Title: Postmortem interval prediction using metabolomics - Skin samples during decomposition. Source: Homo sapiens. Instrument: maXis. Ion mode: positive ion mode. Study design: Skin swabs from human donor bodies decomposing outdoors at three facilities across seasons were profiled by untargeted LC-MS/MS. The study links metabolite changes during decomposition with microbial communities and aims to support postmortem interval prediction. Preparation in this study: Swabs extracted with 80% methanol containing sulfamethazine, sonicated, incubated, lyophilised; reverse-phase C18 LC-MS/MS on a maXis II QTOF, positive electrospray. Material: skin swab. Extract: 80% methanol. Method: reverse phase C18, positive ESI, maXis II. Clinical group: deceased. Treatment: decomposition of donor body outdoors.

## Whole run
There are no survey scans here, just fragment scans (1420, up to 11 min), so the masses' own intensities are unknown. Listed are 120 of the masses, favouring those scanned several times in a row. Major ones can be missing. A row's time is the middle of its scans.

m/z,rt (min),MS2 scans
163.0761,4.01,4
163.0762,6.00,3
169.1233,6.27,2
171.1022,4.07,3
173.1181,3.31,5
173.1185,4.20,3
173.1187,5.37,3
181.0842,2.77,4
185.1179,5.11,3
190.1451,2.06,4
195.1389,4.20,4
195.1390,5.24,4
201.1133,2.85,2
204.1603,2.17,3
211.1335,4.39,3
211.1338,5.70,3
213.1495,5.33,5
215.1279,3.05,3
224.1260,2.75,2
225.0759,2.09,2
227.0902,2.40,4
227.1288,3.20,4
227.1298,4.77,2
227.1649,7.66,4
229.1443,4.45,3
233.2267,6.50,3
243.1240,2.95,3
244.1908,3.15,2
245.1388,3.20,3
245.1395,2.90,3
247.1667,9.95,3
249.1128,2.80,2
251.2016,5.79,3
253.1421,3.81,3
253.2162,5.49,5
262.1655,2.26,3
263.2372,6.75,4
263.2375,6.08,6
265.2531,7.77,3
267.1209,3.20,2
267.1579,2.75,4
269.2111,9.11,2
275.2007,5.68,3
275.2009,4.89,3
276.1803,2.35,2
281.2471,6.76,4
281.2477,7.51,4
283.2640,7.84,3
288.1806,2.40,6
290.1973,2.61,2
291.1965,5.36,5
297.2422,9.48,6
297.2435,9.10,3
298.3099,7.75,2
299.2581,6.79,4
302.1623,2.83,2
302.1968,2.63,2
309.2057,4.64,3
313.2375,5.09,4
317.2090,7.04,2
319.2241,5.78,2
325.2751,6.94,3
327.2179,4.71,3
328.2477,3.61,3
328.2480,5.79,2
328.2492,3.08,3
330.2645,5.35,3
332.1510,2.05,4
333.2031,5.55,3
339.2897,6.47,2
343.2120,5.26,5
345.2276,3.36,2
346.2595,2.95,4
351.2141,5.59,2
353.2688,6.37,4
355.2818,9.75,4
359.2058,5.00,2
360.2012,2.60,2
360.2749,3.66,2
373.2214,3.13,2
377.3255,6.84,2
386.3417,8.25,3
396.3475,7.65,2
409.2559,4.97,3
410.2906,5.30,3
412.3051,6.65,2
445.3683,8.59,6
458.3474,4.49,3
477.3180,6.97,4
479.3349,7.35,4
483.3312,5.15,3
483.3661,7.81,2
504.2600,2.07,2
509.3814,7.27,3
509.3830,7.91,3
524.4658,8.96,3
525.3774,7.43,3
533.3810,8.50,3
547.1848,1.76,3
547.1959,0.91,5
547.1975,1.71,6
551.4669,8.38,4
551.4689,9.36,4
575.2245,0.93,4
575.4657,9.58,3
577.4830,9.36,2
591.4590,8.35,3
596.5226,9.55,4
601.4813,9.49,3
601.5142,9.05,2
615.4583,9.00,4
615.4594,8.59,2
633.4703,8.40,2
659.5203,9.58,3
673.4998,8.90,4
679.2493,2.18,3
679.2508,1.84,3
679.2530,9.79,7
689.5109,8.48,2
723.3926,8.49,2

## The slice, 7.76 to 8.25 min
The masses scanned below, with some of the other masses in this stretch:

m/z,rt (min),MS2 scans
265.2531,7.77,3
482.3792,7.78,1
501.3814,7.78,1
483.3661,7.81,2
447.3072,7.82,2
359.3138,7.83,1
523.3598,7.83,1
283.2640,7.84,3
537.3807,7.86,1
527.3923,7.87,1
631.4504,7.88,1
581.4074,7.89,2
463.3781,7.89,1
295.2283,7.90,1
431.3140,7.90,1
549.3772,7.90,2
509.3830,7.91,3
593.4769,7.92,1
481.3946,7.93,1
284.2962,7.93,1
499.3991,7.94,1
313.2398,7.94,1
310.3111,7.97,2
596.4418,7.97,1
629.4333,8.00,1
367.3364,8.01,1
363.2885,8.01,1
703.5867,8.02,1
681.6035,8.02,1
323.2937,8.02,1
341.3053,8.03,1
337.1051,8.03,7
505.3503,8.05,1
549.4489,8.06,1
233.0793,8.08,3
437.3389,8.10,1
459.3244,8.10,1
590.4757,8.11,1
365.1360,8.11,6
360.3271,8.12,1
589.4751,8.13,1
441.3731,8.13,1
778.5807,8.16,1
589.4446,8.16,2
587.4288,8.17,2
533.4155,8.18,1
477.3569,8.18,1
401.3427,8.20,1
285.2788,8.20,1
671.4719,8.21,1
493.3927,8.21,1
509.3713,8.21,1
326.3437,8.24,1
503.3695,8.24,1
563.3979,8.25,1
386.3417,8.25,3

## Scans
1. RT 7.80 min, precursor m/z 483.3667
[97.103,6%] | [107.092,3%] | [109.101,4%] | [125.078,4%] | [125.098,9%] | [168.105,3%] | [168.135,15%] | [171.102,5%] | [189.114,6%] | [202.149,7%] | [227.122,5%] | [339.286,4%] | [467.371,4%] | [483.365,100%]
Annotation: Best ion formula, uncertain: C28H51O6+. This ion alone may not settle the call.

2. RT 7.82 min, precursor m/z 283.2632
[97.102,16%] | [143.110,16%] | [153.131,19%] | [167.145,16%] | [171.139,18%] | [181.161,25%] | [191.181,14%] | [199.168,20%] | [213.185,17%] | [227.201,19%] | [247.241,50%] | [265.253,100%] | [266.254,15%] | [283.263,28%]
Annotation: Composition C18H35O2+; not identified further. Estimated probability 1.00.
Peak assignments:
- 97.102 C7H13+ (loss of C11H22O2)
- 167.145 C11H19O+ (loss of C7H16O)
- 171.139 C10H19O2+ (loss of C8H16)
- 199.168 C12H23O2+ (loss of C6H12)
- 213.185 C13H25O2+ (loss of C5H10)
- 227.201 C14H27O2+ (loss of C4H8)
- 247.241 C18H31+ (loss of 2 H2O)
- 265.253 C18H33O+ (loss of H2O)
- 283.263 precursor

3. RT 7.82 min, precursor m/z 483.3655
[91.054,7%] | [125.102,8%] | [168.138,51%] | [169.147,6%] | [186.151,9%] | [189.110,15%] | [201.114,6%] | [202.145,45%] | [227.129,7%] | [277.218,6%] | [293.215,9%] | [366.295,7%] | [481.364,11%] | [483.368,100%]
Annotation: Best ion formula, uncertain: C28H51O6+. This ion alone may not settle the call.

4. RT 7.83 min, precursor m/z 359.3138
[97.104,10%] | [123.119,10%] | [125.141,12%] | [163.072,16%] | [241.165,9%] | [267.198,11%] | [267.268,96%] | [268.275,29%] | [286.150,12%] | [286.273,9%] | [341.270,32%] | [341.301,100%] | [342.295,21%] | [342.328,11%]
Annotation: Ion C21H43O4+, likely [M+H]+ of C21H42O4; structure open. Estimated probability 0.80.
Peak assignments:
- 267.268 C18H35O+ (loss of C3H8O3)
- 341.301 C21H41O3+ (loss of H2O)

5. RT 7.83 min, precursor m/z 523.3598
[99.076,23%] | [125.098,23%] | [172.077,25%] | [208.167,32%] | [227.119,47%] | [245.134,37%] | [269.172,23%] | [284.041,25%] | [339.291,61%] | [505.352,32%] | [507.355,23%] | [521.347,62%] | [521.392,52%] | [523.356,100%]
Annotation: Composition C28H52NaO7+; not identified further. This ion alone may not settle the call. Much of the strong signal is not assigned to this ion.

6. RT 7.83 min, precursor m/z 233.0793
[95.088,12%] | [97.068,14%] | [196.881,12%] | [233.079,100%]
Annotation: Best ion formula, uncertain: C11H14NaO4+. This ion alone may not settle the call.

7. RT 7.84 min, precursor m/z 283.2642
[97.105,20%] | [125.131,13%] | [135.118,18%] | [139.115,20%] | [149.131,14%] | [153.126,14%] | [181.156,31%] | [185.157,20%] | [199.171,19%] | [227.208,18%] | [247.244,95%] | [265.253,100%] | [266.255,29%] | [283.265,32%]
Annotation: Ion C18H35O2+, likely [M+H]+ of C18H34O2; structure open. Estimated probability 0.80. Likely class: Fatty Acyls.
Peak assignments:
- 125.131 C9H17+ (loss of C9H18O2)
- 135.118 C10H15+
- 149.131 C11H17+
- 153.126 C10H17O+ (loss of C8H18O)
- 199.171 C12H23O2+ (loss of C6H12)
- 247.244 C18H31+ (loss of 2 H2O)
- 265.253 C18H33O+ (loss of H2O)
- 283.265 precursor

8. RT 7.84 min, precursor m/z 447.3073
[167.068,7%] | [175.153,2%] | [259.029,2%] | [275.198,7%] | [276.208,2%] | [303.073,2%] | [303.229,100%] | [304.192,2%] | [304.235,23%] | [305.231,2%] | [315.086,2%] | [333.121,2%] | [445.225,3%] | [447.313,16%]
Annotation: Best ion formula, uncertain: C25H44NaO5+. Estimated probability 0.64.
Peak assignments:
- 167.068 C7H12NaO3+
- 447.313 precursor

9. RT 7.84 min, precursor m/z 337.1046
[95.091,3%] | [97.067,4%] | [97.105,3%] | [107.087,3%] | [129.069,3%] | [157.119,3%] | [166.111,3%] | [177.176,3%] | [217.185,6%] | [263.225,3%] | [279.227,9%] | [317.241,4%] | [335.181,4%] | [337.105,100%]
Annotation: Best ion formula, uncertain: C18H18NaO5+. This ion alone may not settle the call.

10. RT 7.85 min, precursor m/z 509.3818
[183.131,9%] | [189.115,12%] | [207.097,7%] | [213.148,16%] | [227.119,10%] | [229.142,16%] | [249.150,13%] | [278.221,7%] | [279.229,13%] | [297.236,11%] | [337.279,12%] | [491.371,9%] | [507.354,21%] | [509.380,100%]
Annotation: Best ion formula, uncertain: C30H53O6+. A better scan would help confirm this.

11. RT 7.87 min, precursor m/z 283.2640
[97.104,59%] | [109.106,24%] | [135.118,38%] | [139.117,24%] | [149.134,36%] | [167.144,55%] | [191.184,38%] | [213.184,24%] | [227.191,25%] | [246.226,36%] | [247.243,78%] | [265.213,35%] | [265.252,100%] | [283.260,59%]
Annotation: Composition C18H35O2+; not identified further. Much of the strong signal is not assigned to this ion.

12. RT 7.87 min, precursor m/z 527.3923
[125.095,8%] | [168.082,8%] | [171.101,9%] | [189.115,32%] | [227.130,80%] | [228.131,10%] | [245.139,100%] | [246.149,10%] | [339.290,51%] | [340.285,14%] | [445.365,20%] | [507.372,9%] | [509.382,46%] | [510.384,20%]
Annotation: Best ion formula, uncertain: C30H55O7+.
Peak assignments:
- 125.095 C8H13O+
- 171.101 C9H15O3+
- 227.130 C12H19O4+
- 245.139 C12H21O5+
- 339.290 C21H39O3+ (loss of C9H16O4)
- 445.365 C29H49O3+
- 509.382 C30H53O6+ (loss of H2O)

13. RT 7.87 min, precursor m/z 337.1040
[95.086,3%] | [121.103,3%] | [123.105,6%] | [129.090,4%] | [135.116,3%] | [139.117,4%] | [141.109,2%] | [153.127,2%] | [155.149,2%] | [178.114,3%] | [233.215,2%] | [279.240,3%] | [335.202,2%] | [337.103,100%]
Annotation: Best ion formula, uncertain: C18H18NaO5+. This ion alone may not settle the call.

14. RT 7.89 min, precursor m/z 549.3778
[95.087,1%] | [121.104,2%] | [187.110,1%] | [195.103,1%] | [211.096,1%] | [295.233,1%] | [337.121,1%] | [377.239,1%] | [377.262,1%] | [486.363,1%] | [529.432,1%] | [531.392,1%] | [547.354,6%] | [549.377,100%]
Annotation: Composition C30H54NaO7+; not identified further. This ion alone may not settle the call.

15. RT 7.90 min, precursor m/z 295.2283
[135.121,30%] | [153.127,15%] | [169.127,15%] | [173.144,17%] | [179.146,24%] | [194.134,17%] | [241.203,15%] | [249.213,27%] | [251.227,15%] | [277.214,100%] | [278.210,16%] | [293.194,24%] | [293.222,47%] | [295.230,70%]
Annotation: Best ion formula, uncertain: C18H31O3+. A better scan would help confirm this. Much of the strong signal is not assigned to this ion.

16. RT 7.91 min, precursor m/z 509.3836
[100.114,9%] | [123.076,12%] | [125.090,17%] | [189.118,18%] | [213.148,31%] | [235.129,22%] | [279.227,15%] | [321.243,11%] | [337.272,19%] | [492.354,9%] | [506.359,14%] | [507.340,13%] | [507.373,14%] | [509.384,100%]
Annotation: Best ion formula, uncertain: C30H53O6+. A better scan would help confirm this.

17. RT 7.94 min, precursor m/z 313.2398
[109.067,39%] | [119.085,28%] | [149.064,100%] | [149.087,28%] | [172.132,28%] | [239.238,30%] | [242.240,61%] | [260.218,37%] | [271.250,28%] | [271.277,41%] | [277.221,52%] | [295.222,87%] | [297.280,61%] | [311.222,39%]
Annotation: Losses from the precursor: 2 H2O to 277.221, C2H2O3 to 239.238. Low-mass fragments fit 109.067 C7H9O+.

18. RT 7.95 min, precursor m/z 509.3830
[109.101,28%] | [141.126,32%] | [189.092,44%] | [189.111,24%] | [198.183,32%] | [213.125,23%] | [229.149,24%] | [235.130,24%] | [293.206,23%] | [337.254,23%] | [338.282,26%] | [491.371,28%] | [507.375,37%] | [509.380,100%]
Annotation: Best ion formula, uncertain: C30H53O6+.

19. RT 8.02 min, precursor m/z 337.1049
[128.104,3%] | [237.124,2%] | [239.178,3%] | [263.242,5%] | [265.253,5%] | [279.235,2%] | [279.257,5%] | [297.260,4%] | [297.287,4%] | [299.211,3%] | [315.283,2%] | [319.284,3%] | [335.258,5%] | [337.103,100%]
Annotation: Composition C18H18NaO5+; not identified further. This ion alone may not settle the call.

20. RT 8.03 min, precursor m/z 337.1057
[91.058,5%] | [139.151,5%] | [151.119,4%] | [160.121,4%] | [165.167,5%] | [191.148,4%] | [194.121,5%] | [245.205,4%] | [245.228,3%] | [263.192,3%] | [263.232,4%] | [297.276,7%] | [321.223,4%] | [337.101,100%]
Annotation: Composition C18H18NaO5+; not identified further. This ion alone may not settle the call.

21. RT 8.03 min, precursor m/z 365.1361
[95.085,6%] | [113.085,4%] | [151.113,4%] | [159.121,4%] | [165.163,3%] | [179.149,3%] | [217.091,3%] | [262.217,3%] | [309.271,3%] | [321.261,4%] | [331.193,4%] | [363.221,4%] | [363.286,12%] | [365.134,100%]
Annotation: Best ion formula, uncertain: C20H22NaO5+. This ion alone may not settle the call.

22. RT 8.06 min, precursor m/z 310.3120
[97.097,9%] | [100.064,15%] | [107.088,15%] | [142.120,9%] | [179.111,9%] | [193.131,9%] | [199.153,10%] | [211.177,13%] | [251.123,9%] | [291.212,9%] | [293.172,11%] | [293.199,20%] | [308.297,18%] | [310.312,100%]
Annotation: Best ion formula, uncertain: C20H40NO+. A better scan would help confirm this.

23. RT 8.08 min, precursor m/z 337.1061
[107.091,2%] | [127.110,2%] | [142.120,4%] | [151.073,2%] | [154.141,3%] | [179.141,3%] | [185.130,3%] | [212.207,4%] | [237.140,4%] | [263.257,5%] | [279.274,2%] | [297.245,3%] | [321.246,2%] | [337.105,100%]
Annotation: Best ion formula, uncertain: C18H18NaO5+. This ion alone may not settle the call.

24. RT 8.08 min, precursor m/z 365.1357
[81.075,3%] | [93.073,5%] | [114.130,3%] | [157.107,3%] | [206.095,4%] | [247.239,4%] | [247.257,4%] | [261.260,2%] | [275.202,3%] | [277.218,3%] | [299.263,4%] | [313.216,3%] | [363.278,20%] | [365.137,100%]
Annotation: Best ion formula, uncertain: C20H22NaO5+. This ion alone may not settle the call.

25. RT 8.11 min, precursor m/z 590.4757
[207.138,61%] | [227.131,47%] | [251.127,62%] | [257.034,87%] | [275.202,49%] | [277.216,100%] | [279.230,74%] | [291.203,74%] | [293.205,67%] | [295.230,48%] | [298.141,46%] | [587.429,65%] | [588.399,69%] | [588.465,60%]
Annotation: Best ion formula, uncertain: C36H64NO5+. This ion alone may not settle the call. Estimated probability 0.70.
Peak assignments:
- 207.138 C13H19O2+
- 251.127 C14H19O4+
- 275.202 C18H27O2+
- 277.216 C18H29O2+
- 279.230 C18H31O2+

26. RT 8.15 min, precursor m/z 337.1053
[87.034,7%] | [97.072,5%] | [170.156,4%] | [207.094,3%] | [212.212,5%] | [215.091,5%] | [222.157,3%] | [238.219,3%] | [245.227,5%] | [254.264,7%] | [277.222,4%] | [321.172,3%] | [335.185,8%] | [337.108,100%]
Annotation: Best ion formula, uncertain: C18H18NaO5+. This ion alone may not settle the call.

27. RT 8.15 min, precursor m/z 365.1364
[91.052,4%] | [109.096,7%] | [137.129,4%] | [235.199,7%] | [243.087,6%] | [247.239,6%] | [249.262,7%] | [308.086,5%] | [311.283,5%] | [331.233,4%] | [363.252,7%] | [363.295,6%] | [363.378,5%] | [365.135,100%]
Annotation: Best ion formula, uncertain: C20H22NaO5+. This ion alone may not settle the call.

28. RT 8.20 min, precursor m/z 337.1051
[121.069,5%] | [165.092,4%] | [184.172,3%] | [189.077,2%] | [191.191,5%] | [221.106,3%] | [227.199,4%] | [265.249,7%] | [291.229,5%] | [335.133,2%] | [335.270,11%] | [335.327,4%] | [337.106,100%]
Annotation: Best ion formula, uncertain: C18H18NaO5+. This ion alone may not settle the call.

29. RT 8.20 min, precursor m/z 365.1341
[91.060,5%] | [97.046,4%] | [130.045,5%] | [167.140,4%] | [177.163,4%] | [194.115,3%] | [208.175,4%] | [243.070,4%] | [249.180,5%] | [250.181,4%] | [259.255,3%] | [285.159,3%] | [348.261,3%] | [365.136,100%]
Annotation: Composition C20H22NaO5+; not identified further. This ion alone may not settle the call.

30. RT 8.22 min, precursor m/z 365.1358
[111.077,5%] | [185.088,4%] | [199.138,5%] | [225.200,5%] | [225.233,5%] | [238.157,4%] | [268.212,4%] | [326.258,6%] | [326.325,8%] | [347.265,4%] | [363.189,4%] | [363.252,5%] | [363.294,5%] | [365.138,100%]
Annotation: Composition C20H22NaO5+; not identified further. This ion alone may not settle the call.

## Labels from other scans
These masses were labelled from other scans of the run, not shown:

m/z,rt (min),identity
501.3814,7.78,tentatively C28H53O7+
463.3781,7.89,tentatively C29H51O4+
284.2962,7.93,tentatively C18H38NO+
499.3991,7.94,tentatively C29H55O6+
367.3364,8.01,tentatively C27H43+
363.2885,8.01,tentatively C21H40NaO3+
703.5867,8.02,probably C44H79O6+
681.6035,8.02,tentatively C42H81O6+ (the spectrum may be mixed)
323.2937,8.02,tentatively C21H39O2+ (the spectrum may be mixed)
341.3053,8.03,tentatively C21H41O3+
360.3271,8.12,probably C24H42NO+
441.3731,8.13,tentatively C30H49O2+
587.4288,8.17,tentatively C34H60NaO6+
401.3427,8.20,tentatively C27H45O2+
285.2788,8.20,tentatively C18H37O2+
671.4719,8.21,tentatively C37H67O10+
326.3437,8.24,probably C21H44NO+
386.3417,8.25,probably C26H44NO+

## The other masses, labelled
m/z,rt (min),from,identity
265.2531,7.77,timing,probably [M+H-H2O]+ of the molecule that gives 283.2640 (C18H34O2)
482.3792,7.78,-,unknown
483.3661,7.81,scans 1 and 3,tentatively C28H51O6+
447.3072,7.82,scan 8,tentatively C25H44NaO5+
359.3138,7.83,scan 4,probably C21H42O4 [M+H]+
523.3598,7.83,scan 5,probably C28H52NaO7+ (the spectrum may be mixed)
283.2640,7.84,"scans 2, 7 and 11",probably C18H34O2 [M+H]+
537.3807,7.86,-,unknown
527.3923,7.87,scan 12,tentatively C30H55O7+
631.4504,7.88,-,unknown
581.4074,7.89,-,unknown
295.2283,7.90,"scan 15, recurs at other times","tentatively C18H31O3+ (the spectrum may be mixed) (perhaps background, or a peak's tail)"
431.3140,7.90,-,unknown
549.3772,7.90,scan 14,probably C30H54NaO7+
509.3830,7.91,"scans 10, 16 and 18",tentatively C30H53O6+
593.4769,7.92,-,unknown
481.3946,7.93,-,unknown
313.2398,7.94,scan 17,unknown
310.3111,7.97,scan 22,tentatively C20H40NO+
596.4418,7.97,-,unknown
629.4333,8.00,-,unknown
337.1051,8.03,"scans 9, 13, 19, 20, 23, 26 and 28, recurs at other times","tentatively C18H18NaO5+ (perhaps background, or a peak's tail)"
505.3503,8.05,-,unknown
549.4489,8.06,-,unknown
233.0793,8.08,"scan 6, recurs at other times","tentatively C11H14NaO4+ (perhaps background, or a peak's tail)"
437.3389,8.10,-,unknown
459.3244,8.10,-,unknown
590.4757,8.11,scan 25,tentatively C36H64NO5+
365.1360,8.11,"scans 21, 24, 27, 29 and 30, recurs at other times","tentatively C20H22NaO5+ (perhaps background, or a peak's tail)"
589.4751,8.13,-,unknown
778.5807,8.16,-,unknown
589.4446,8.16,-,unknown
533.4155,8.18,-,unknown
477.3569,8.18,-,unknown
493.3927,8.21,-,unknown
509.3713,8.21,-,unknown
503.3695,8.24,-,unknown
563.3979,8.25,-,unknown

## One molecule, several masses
- At 7.84 min, 2 masses probably come from one molecule, C18H34O2: 283.2640 [M+H]+ and 265.2531 [M+H-H2O]+.